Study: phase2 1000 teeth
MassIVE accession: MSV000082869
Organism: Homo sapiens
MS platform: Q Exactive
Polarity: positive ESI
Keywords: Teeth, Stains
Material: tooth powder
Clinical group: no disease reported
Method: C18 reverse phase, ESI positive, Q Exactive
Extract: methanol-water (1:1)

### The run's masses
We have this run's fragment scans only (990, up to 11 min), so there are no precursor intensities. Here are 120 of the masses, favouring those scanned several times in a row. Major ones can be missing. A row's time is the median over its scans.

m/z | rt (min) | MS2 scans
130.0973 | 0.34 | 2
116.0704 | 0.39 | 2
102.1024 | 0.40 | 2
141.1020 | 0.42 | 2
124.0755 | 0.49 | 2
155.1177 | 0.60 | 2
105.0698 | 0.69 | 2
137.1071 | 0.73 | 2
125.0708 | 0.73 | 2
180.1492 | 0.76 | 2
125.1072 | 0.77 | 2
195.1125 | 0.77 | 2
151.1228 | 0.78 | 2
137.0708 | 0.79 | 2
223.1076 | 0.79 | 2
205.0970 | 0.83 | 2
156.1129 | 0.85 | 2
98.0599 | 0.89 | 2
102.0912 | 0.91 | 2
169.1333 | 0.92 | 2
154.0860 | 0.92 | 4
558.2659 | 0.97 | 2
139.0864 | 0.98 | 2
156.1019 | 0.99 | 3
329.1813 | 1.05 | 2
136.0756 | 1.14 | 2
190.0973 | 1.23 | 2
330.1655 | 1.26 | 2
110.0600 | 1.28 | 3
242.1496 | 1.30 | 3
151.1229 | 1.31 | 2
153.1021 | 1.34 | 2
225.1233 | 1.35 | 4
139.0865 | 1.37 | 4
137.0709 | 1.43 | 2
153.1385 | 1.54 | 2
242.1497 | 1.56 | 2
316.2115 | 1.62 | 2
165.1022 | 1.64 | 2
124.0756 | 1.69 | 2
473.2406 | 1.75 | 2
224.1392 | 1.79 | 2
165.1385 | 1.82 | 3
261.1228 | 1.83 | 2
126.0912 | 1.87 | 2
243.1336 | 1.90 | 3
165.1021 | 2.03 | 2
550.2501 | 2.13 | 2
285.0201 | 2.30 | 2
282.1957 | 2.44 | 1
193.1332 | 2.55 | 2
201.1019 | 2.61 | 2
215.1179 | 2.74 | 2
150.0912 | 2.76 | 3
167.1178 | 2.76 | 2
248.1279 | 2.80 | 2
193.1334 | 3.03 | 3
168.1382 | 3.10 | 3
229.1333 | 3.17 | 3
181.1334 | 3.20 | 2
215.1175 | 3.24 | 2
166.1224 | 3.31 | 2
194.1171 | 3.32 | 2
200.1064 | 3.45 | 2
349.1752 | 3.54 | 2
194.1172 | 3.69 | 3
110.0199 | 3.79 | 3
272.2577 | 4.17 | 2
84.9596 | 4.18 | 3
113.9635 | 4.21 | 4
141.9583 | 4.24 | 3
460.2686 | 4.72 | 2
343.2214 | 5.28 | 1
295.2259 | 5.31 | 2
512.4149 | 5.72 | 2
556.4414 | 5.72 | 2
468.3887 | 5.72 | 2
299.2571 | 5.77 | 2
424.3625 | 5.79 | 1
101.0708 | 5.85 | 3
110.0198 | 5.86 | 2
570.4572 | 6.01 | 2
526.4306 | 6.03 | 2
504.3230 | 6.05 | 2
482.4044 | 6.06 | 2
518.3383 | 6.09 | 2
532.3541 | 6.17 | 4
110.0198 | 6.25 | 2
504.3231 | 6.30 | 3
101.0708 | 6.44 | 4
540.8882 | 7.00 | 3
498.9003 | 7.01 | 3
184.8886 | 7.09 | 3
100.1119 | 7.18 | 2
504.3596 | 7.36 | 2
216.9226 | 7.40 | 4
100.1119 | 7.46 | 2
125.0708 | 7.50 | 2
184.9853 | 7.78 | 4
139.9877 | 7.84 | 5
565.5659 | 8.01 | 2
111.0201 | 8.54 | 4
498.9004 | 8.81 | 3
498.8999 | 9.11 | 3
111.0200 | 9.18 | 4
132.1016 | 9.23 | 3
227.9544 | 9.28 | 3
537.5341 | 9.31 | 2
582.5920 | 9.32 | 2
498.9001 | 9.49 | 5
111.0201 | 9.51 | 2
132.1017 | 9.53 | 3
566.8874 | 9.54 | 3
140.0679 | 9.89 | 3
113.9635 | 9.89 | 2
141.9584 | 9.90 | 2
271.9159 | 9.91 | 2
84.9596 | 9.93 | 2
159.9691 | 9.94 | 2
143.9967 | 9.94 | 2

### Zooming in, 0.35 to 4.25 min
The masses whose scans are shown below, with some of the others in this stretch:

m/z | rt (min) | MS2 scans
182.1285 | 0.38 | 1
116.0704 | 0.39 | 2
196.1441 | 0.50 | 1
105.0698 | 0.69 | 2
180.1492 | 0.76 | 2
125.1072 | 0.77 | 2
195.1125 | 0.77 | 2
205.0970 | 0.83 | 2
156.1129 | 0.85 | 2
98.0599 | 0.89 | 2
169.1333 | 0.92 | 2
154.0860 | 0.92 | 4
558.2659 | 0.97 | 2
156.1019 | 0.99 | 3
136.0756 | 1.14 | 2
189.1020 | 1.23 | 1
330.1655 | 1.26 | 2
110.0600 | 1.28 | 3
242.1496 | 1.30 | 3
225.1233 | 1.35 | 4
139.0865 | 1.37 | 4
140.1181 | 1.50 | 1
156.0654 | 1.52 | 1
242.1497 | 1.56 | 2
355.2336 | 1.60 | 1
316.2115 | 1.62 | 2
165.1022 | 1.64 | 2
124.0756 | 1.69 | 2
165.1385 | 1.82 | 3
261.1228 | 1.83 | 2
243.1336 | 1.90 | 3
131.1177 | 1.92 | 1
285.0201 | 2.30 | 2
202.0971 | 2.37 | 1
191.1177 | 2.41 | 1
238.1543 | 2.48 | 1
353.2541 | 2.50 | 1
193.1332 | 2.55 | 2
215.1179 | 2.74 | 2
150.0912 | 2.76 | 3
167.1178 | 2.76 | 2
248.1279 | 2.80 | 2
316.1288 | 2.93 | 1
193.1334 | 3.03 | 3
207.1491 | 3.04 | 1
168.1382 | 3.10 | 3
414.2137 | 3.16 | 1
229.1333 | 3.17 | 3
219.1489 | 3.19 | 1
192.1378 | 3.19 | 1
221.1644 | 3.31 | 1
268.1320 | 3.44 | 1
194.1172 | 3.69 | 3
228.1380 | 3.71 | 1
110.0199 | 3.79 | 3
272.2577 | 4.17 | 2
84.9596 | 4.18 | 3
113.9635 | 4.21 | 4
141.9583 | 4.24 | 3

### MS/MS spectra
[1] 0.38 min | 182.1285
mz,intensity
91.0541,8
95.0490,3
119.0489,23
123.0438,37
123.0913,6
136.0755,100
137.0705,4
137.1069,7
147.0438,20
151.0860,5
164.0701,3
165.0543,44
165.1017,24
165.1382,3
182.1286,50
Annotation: The ion is C9H16N3O+.
Peak formulas, by exact mass:
  91.0541: C7H7+ loss of C2H9N3O
  123.0913: C7H11N2+ loss of C2H5NO
  136.0755: C8H10NO+ loss of CH6N2
  137.1069: C8H13N2+ loss of CH3NO
  151.0860: C8H11N2O+ loss of CH5N
  165.1017: C9H13N2O+ loss of NH3
  182.1286: C9H16N3O+ (precursor)

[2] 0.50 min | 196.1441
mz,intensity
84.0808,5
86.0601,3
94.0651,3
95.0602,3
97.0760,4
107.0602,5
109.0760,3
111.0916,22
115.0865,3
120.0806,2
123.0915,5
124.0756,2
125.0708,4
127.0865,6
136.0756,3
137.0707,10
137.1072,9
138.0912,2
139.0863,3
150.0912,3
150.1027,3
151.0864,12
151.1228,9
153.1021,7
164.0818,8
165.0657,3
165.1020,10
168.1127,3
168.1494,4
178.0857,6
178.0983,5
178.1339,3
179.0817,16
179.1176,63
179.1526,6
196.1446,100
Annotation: The ion is C10H18N3O+.
Peak formulas, by exact mass:
  84.0808: C5H10N+ loss of C5H8N2O
  86.0601: C4H8NO+ loss of C6H10N2
  94.0651: C6H8N+ loss of C4H10N2O
  95.0602: C5H7N2+ loss of C5H11NO
  97.0760: C5H9N2+ loss of C5H9NO
  107.0602: C6H7N2+ loss of C4H11NO
  111.0916: C6H11N2+ loss of C4H7NO
  115.0865: C5H11N2O+ loss of C5H7N
  123.0915: C7H11N2+ loss of C3H7NO
  125.0708: C6H9N2O+ loss of C4H9N
  127.0865: C6H11N2O+ loss of C4H7N
  136.0756: C8H10NO+ loss of C2H8N2
  137.0707: C7H9N2O+ loss of C3H9N
  137.1072: C8H13N2+ loss of C2H5NO
  139.0863: C7H11N2O+ loss of C3H7N
  150.0912: C9H12NO+ loss of CH6N2
  150.1027: C8H12N3+ loss of C2H6O
  151.0864: C8H11N2O+ loss of C2H7N
  151.1228: C9H15N2+ loss of CH3NO
  153.1021: C8H13N2O+ loss of C2H5N
  165.1020: C9H13N2O+ loss of CH5N
  168.1127: C8H14N3O+ loss of C2H4
  168.1494: C9H18N3+ loss of CO
  178.1339: C10H16N3+ loss of H2O
  179.1176: C10H15N2O+ loss of NH3
  196.1446: C10H18N3O+ (precursor)

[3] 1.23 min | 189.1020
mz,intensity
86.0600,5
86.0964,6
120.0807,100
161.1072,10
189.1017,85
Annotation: The ion is C11H13N2O+.
Peak formulas, by exact mass:
  86.0600: C4H8NO+ loss of C7H5N
  120.0807: C8H10N+ loss of C3H3NO
  161.1072: C10H13N2+ loss of CO
  189.1017: C11H13N2O+ (precursor)

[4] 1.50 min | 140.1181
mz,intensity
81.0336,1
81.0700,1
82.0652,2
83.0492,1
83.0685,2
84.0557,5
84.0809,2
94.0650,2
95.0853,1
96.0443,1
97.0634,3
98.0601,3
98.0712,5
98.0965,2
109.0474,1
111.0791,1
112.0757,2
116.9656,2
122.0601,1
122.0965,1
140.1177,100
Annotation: C7H14N3+; most likely C7H13N3 as [M+H]+. No structure assigned.
Peak formulas, by exact mass:
  81.0700: C6H9+ loss of CH5N3
  82.0652: C5H8N+ loss of C2H6N2
  84.0557: C3H6N3+ loss of C4H8
  84.0809: C5H10N+ loss of C2H4N2
  94.0650: C6H8N+ loss of CH6N2
  98.0712: C4H8N3+ loss of C3H6
  98.0965: C6H12N+ loss of CH2N2
  140.1177: C7H14N3+ (precursor)

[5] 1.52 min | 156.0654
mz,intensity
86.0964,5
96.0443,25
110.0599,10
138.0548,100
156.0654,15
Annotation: C7H10NO3+; most likely C7H9NO3 as [M+H]+. No structure assigned.
Structure candidates for C7H9NO3 [M+H]+, most likely first:
  3-(5-oxo-1,2-dihydropyrrol-4-yl)propanoic acid, O=C(O)CCC1=CCNC1=O: 21%
  3-(5-methyl-1,3-oxazol-4-yl)propanoic acid, Cc1ocnc1CCC(=O)O: 5%
  not listed: 74%
Peak formulas, by exact mass:
  96.0443: C5H6NO+ loss of C2H4O2
  110.0599: C6H8NO+ loss of CH2O2
  138.0548: C7H8NO2+ loss of H2O
  156.0654: C7H10NO3+ (precursor)

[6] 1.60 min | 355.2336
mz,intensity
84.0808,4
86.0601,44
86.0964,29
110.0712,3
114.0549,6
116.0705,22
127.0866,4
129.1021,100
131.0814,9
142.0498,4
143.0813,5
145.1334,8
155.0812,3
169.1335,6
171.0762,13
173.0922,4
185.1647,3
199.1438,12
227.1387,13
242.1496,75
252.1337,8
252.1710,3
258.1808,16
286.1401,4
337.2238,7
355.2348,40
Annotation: C17H31N4O4+; most likely C17H30N4O4 as [M+H]+. No structure assigned. Likely class: Carboxylic acids and derivatives.
Peak formulas, by exact mass:
  86.0601: C4H8NO+
  86.0964: C5H12N+
  114.0549: C5H8NO2+
  116.0705: C5H10NO2+
  127.0866: C6H11N2O+
  129.1021: C6H13N2O+
  131.0814: C5H11N2O2+
  142.0498: C6H8NO3+
  143.0813: C6H11N2O2+
  145.1334: C7H17N2O+
  169.1335: C9H17N2O+ loss of C8H14N2O3
  171.0762: C7H11N2O3+ loss of C10H20N2O
  173.0922: C7H13N2O3+ loss of C10H18N2O
  199.1438: C10H19N2O2+ loss of C7H12N2O2
  227.1387: C11H19N2O3+ loss of C6H12N2O
  242.1496: C11H20N3O3+ loss of C6H11NO
  252.1337: C12H18N3O3+ loss of C5H13NO
  258.1808: C12H24N3O3+ loss of C5H7NO
  337.2238: C17H29N4O3+ loss of H2O
  355.2348: C17H31N4O4+ (precursor)

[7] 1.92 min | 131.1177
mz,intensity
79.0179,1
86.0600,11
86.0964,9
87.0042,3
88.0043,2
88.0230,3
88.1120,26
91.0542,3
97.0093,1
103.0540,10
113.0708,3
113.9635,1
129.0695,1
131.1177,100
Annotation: C6H15N2O+; most likely C6H14N2O as [M+H]+. No structure assigned. Likely class: Organic carbonic acids and derivatives.
Peak formulas, by exact mass:
  86.0600: C4H8NO+ loss of C2H7N
  86.0964: C5H12N+ loss of CH3NO
  88.1120: C5H14N+ loss of HNCO
  131.1177: C6H15N2O+ (precursor)

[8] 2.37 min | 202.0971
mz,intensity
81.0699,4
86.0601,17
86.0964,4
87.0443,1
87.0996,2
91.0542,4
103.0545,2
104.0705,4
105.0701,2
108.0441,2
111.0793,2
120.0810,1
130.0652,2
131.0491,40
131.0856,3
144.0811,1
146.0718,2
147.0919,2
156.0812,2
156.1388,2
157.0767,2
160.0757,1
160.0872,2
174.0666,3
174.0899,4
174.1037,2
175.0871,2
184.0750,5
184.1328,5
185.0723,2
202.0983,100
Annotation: The ion is C11H12N3O+.
Peak formulas, by exact mass:
  81.0699: C6H9+ loss of C5H3N3O
  86.0601: C4H8NO+ loss of C7H4N2
  91.0542: C7H7+ loss of C4H5N3O
  103.0545: C8H7+ loss of C3H5N3O
  108.0441: C6H6NO+ loss of C5H6N2
  131.0491: C9H7O+ loss of C2H5N3
  131.0856: C10H11+ loss of CHN3O
  146.0718: C8H8N3+ loss of C3H4O
  147.0919: C9H11N2+ loss of C2HNO
  160.0872: C9H10N3+ loss of C2H2O
  174.0666: C9H8N3O+ loss of C2H4
  175.0871: C10H11N2O+ loss of HCN
  202.0983: C11H12N3O+ (precursor)

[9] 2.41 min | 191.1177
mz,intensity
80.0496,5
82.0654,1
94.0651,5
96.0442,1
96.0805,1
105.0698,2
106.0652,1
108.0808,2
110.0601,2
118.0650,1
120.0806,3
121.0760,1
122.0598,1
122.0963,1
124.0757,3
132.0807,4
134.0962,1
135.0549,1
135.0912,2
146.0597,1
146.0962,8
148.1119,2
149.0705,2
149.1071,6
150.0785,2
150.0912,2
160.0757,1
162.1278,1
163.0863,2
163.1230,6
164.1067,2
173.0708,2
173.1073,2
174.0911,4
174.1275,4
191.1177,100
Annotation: The ion is C11H15N2O+.
Peak formulas, by exact mass:
  80.0496: C5H6N+ loss of C6H9NO
  82.0654: C5H8N+ loss of C6H7NO
  94.0651: C6H8N+ loss of C5H7NO
  96.0442: C5H6NO+ loss of C6H9N
  96.0805: C6H10N+ loss of C5H5NO
  105.0698: C8H9+ loss of C3H6N2O
  106.0652: C7H8N+ loss of C4H7NO
  108.0808: C7H10N+ loss of C4H5NO
  110.0601: C6H8NO+ loss of C5H7N
  118.0650: C8H8N+ loss of C3H7NO
  120.0806: C8H10N+ loss of C3H5NO
  121.0760: C7H9N2+ loss of C4H6O
  122.0598: C7H8NO+ loss of C4H7N
  122.0963: C8H12N+ loss of C3H3NO
  124.0757: C7H10NO+ loss of C4H5N
  132.0807: C9H10N+ loss of C2H5NO
  134.0962: C9H12N+ loss of C2H3NO
  135.0549: C7H7N2O+ loss of C4H8
  135.0912: C8H11N2+ loss of C3H4O
  146.0597: C9H8NO+ loss of C2H7N
  146.0962: C10H12N+ loss of CH3NO
  148.1119: C10H14N+ loss of HNCO
  149.0705: C8H9N2O+ loss of C3H6
  149.1071: C9H13N2+ loss of C2H2O
  150.0785: C8H10N2O+•
  150.0912: C9H12NO+ loss of C2H3N
  160.0757: C10H10NO+ loss of CH5N
  163.0863: C9H11N2O+ loss of C2H4
  163.1230: C10H15N2+ loss of CO
  164.1067: C10H14NO+ loss of HCN
  173.1073: C11H13N2+ loss of H2O
  174.0911: C11H12NO+ loss of NH3
  191.1177: C11H15N2O+ (precursor)

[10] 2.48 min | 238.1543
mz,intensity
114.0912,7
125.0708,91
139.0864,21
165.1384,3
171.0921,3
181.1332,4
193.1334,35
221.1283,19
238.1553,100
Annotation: C12H20N3O2+; most likely C12H19N3O2 as [M+H]+. No structure assigned.
Peak formulas, by exact mass:
  114.0912: C6H12NO+ loss of C6H8N2O
  125.0708: C6H9N2O+ loss of C6H11NO
  139.0864: C7H11N2O+ loss of C5H9NO
  181.1332: C10H17N2O+ loss of C2H3NO
  193.1334: C11H17N2O+ loss of CH3NO
  221.1283: C12H17N2O2+ loss of NH3
  238.1553: C12H20N3O2+ (precursor)

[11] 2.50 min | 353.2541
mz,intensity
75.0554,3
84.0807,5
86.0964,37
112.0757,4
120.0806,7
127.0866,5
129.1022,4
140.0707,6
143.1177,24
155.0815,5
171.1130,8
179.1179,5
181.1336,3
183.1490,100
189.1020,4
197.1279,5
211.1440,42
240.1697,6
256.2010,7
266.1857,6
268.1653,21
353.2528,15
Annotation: Ranked ion formulas (unconfirmed): C18H33N4O3+, score 0.90. The first would be C18H32N4O3 as [M+H]+. Under C18H33N4O3+: fragment formulas: 268.1653 C13H22N3O3+, 266.1857 C14H24N3O2+, 256.2010 C13H26N3O2+, 240.1697 C12H22N3O2+, 211.1440 C11H19N2O2+, 197.1279 C10H17N2O2+, 189.1020 C11H13N2O+, 183.1490 C10H19N2O+, 179.1179 C10H15N2O+, 171.1130 C8H15N2O2+, 155.0815 C7H11N2O2+, 143.1177 C7H15N2O+, 140.0707 C7H10NO2+, 127.0866 C6H11N2O+, 120.0806 C8H10N+, 86.0964 C5H12N+, 84.0807 C5H10N+. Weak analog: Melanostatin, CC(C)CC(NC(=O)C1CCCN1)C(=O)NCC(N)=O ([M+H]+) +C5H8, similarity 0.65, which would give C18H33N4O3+.

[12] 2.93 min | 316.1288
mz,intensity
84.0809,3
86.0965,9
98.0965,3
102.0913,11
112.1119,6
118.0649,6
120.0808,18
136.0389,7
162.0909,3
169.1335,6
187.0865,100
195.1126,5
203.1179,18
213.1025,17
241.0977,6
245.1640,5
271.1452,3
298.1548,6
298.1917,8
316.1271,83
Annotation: C16H18N3O4+; most likely C16H17N3O4 as [M+H]+. No structure assigned.
Peak formulas, by exact mass:
  86.0965: C5H12N+
  102.0913: C5H12NO+
  118.0649: C8H8N+ loss of C8H10N2O4
  120.0808: C8H10N+ loss of C8H8N2O4
  136.0389: C7H6NO2+ loss of C9H12N2O2
  187.0865: C11H11N2O+ loss of C5H7NO3
  195.1126: C10H15N2O2+ loss of C6H3NO2
  203.1179: C12H15N2O+ loss of C4H3NO3
  213.1025: C13H13N2O+ loss of C3H5NO3
  241.0977: C14H13N2O2+ loss of C2H5NO2
  316.1271: C16H18N3O4+ (precursor)

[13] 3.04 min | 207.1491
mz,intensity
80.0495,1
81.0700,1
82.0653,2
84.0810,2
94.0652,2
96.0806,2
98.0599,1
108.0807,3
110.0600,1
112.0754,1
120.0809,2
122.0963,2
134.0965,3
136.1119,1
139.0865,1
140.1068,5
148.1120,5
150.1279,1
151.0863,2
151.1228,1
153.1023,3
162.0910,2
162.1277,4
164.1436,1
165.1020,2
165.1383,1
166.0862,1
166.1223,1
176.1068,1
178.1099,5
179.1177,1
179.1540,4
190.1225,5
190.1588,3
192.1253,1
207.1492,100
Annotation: C12H19N2O+; most likely C12H18N2O as [M+H]+. No structure assigned.
Peak formulas, by exact mass:
  80.0495: C5H6N+ loss of C7H13NO
  81.0700: C6H9+ loss of C6H10N2O
  82.0653: C5H8N+ loss of C7H11NO
  84.0810: C5H10N+ loss of C7H9NO
  94.0652: C6H8N+ loss of C6H11NO
  96.0806: C6H10N+ loss of C6H9NO
  98.0599: C5H8NO+ loss of C7H11N
  108.0807: C7H10N+ loss of C5H9NO
  110.0600: C6H8NO+ loss of C6H11N
  112.0754: C6H10NO+ loss of C6H9N
  120.0809: C8H10N+ loss of C4H9NO
  122.0963: C8H12N+ loss of C4H7NO
  134.0965: C9H12N+ loss of C3H7NO
  136.1119: C9H14N+ loss of C3H5NO
  139.0865: C7H11N2O+ loss of C5H8
  140.1068: C8H14NO+ loss of C4H5N
  148.1120: C10H14N+ loss of C2H5NO
  150.1279: C10H16N+ loss of C2H3NO
  151.0863: C8H11N2O+ loss of C4H8
  151.1228: C9H15N2+ loss of C3H4O
  153.1023: C8H13N2O+ loss of C4H6
  162.0910: C10H12NO+ loss of C2H7N
  162.1277: C11H16N+ loss of CH3NO
  164.1436: C11H18N+ loss of HNCO
  165.1020: C9H13N2O+ loss of C3H6
  165.1383: C10H17N2+ loss of C2H2O
  166.1223: C10H16NO+ loss of C2H3N
  176.1068: C11H14NO+ loss of CH5N
  178.1099: C10H14N2O+•
  179.1177: C10H15N2O+ loss of C2H4
  179.1540: C11H19N2+ loss of CO
  190.1225: C12H16NO+ loss of NH3
  207.1492: C12H19N2O+ (precursor)

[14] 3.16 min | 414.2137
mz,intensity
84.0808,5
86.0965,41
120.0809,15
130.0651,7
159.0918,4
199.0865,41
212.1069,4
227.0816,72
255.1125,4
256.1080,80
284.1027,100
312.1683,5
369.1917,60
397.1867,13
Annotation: Mass differences fit NH3 to 397.1867, CH3NO to 369.1917. Low-mass fragments fit 130.0651 C9H8N+, 120.0809 C8H10N+, 86.0965 C5H12N+.

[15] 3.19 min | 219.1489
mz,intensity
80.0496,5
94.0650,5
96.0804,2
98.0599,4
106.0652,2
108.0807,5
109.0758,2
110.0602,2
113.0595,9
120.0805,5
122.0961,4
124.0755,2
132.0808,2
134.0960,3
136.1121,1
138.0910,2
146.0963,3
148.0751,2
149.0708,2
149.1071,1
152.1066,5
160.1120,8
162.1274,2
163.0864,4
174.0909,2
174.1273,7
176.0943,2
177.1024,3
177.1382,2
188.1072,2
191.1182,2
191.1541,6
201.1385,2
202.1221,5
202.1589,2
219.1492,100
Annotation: C13H19N2O+; most likely C13H18N2O as [M+H]+. No structure assigned.
Peak formulas, by exact mass:
  80.0496: C5H6N+ loss of C8H13NO
  94.0650: C6H8N+ loss of C7H11NO
  96.0804: C6H10N+ loss of C7H9NO
  98.0599: C5H8NO+ loss of C8H11N
  106.0652: C7H8N+ loss of C6H11NO
  108.0807: C7H10N+ loss of C6H9NO
  109.0758: C6H9N2+ loss of C7H10O
  110.0602: C6H8NO+ loss of C7H11N
  120.0805: C8H10N+ loss of C5H9NO
  122.0961: C8H12N+ loss of C5H7NO
  124.0755: C7H10NO+ loss of C6H9N
  132.0808: C9H10N+ loss of C4H9NO
  134.0960: C9H12N+ loss of C4H7NO
  136.1121: C9H14N+ loss of C4H5NO
  138.0910: C8H12NO+ loss of C5H7N
  146.0963: C10H12N+ loss of C3H7NO
  148.0751: C9H10NO+ loss of C4H9N
  149.0708: C8H9N2O+ loss of C5H10
  149.1071: C9H13N2+ loss of C4H6O
  152.1066: C9H14NO+ loss of C4H5N
  160.1120: C11H14N+ loss of C2H5NO
  162.1274: C11H16N+ loss of C2H3NO
  163.0864: C9H11N2O+ loss of C4H8
  174.0909: C11H12NO+ loss of C2H7N
  174.1273: C12H16N+ loss of CH3NO
  176.0943: C10H12N2O+•
  177.1024: C10H13N2O+ loss of C3H6
  177.1382: C11H17N2+ loss of C2H2O
  188.1072: C12H14NO+ loss of CH5N
  191.1182: C11H15N2O+ loss of C2H4
  191.1541: C12H19N2+ loss of CO
  201.1385: C13H17N2+ loss of H2O
  202.1221: C13H16NO+ loss of NH3
  219.1492: C13H19N2O+ (precursor)

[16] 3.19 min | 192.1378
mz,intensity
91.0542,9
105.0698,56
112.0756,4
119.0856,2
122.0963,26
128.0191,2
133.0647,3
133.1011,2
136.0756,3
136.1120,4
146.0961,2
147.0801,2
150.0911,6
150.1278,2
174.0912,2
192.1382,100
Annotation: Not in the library, but it fragments like C3 1 N-Acyl 2-phenylethylamine (C=CC(=O)NCCc1ccccc1) offset by +16.0313 = +CH4. Formula C12H17NO, [M+H]+. The formula is firmer than the structure.
Peak formulas, by exact mass:
  91.0542: C7H7+ loss of C5H11NO
  105.0698: C8H9+ loss of C4H9NO
  119.0856: C9H11+ loss of C3H7NO
  122.0963: C8H12N+ loss of C4H6O
  133.1011: C10H13+ loss of C2H5NO
  136.1120: C9H14N+ loss of C3H4O
  147.0801: C10H11O+ loss of C2H7N
  150.0911: C9H12NO+ loss of C3H6
  150.1278: C10H16N+ loss of C2H2O
  192.1382: C12H18NO+ (precursor)

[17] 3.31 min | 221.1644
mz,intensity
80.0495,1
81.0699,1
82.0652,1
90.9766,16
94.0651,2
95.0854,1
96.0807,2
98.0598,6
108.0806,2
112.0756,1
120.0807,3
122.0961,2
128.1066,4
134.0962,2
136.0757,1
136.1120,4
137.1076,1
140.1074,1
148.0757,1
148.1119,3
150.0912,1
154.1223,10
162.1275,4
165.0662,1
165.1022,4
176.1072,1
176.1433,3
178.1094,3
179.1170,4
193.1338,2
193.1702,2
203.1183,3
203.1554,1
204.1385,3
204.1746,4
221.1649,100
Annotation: The ion is C13H21N2O+. Another ion of the same compound would help confirm this.
Peak formulas, by exact mass:
  80.0495: C5H6N+ loss of C8H15NO
  81.0699: C6H9+ loss of C7H12N2O
  82.0652: C5H8N+ loss of C8H13NO
  94.0651: C6H8N+ loss of C7H13NO
  95.0854: C7H11+ loss of C6H10N2O
  96.0807: C6H10N+ loss of C7H11NO
  98.0598: C5H8NO+ loss of C8H13N
  108.0806: C7H10N+ loss of C6H11NO
  112.0756: C6H10NO+ loss of C7H11N
  120.0807: C8H10N+ loss of C5H11NO
  122.0961: C8H12N+ loss of C5H9NO
  128.1066: C7H14NO+ loss of C6H7N
  134.0962: C9H12N+ loss of C4H9NO
  136.0757: C8H10NO+ loss of C5H11N
  136.1120: C9H14N+ loss of C4H7NO
  137.1076: C8H13N2+ loss of C5H8O
  140.1074: C8H14NO+ loss of C5H7N
  148.0757: C9H10NO+ loss of C4H11N
  148.1119: C10H14N+ loss of C3H7NO
  150.0912: C9H12NO+ loss of C4H9N
  154.1223: C9H16NO+ loss of C4H5N
  162.1275: C11H16N+ loss of C2H5NO
  165.1022: C9H13N2O+ loss of C4H8
  176.1072: C11H14NO+ loss of C2H7N
  176.1433: C12H18N+ loss of CH3NO
  178.1094: C10H14N2O+•
  179.1170: C10H15N2O+ loss of C3H6
  193.1338: C11H17N2O+ loss of C2H4
  193.1702: C12H21N2+ loss of CO
  204.1385: C13H18NO+ loss of NH3
  221.1649: C13H21N2O+ (precursor)

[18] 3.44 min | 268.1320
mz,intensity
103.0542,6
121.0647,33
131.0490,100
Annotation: The ion is C17H18NO2+. Likely class: Cinnamic acids and derivatives.
Peak formulas, by exact mass:
  103.0542: C8H7+ loss of C9H11NO2
  121.0647: C8H9O+ loss of C9H9NO
  131.0490: C9H7O+ loss of C8H11NO

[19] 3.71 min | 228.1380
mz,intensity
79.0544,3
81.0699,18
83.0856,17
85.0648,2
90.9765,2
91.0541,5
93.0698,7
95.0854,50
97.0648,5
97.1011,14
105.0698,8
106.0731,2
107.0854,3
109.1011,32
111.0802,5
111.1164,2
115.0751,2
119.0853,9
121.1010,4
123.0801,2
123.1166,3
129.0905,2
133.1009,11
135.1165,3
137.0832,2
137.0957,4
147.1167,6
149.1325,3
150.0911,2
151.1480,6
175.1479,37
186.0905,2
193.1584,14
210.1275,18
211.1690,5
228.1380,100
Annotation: The ion is C15H18NO+.
Peak formulas, by exact mass:
  79.0544: C6H7+ loss of C9H11NO
  81.0699: C6H9+ loss of C9H9NO
  83.0856: C6H11+ loss of C9H7NO
  85.0648: C5H9O+ loss of C10H9N
  91.0541: C7H7+ loss of C8H11NO
  93.0698: C7H9+ loss of C8H9NO
  95.0854: C7H11+ loss of C8H7NO
  97.0648: C6H9O+ loss of C9H9N
  97.1011: C7H13+ loss of C8H5NO
  105.0698: C8H9+ loss of C7H9NO
  107.0854: C8H11+ loss of C7H7NO
  109.1011: C8H13+ loss of C7H5NO
  111.0802: C7H11O+ loss of C8H7N
  119.0853: C9H11+ loss of C6H7NO
  121.1010: C9H13+ loss of C6H5NO
  123.0801: C8H11O+ loss of C7H7N
  123.1166: C9H15+ loss of C6H3NO
  133.1009: C10H13+ loss of C5H5NO
  135.1165: C10H15+ loss of C5H3NO
  137.0957: C9H13O+ loss of C6H5N
  147.1167: C11H15+ loss of C4H3NO
  150.0911: C9H12NO+ loss of C6H6
  210.1275: C15H16N+ loss of H2O
  228.1380: C15H18NO+ (precursor)

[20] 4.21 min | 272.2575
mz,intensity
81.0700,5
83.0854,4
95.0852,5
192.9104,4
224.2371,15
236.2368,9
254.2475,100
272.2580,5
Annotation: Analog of 1-(hydroxyamino)pentadecan-2-ol (CCCCCCCCCCCCCC(O)CNO); mass difference +12.0000, +C. Formula C16H33NO2, [M+H]+. The link is tentative.
Peak formulas, by exact mass:
  81.0700: C6H9+
  83.0854: C6H11+ loss of C10H23NO2
  95.0852: C7H11+
  224.2371: C15H30N+ loss of CH4O2
  236.2368: C16H30N+ loss of 2 H2O
  254.2475: C16H32NO+ loss of H2O
  272.2580: C16H34NO2+ (precursor)

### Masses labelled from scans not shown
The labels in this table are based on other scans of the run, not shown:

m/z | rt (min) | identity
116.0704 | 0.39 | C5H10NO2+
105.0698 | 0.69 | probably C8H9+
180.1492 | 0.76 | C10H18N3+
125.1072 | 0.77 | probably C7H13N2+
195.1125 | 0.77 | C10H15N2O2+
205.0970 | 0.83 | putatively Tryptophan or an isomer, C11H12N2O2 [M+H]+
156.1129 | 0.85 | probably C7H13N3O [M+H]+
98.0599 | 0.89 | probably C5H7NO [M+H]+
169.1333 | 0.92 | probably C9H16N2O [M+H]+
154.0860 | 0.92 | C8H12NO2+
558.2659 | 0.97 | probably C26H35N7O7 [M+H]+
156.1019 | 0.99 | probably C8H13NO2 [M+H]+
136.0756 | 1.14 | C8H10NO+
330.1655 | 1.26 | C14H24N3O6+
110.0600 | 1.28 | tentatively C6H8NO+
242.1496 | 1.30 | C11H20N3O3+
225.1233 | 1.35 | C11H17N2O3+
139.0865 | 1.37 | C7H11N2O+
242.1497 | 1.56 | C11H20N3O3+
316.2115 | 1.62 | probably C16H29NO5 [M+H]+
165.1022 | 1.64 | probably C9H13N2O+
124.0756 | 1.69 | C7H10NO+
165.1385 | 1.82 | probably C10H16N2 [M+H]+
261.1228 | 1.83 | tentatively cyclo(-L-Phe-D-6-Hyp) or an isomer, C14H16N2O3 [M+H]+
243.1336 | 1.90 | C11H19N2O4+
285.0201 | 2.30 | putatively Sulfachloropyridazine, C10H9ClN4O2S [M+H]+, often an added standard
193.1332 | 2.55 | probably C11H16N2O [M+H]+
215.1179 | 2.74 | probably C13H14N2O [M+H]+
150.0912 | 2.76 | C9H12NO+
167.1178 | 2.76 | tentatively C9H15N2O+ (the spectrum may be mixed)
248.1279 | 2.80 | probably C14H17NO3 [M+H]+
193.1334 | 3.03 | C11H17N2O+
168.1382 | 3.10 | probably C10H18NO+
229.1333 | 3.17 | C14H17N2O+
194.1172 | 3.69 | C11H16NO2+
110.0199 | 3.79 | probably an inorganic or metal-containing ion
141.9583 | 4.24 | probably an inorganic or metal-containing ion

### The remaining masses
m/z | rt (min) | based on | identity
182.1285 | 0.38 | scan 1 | C9H16N3O+
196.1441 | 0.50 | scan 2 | C10H18N3O+
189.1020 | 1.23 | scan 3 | C11H13N2O+
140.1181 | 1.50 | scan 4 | probably C7H13N3 [M+H]+
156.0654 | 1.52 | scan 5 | probably C7H9NO3 [M+H]+
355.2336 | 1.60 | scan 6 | probably C17H30N4O4 [M+H]+
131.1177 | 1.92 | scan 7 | probably C6H14N2O [M+H]+
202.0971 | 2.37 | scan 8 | C11H12N3O+
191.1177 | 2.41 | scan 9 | C11H15N2O+
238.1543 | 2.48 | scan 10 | probably C12H19N3O2 [M+H]+
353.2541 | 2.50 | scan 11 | unlabelled
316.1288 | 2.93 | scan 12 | probably C16H17N3O4 [M+H]+
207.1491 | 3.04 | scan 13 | probably C12H18N2O [M+H]+
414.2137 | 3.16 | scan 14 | unlabelled
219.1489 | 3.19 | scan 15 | probably C13H18N2O [M+H]+
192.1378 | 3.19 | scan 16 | probably C12H17NO [M+H]+
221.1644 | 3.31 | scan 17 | probably C13H21N2O+
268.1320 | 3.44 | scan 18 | C17H18NO2+
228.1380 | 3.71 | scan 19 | C15H18NO+
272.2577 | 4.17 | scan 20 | probably C16H33NO2 [M+H]+
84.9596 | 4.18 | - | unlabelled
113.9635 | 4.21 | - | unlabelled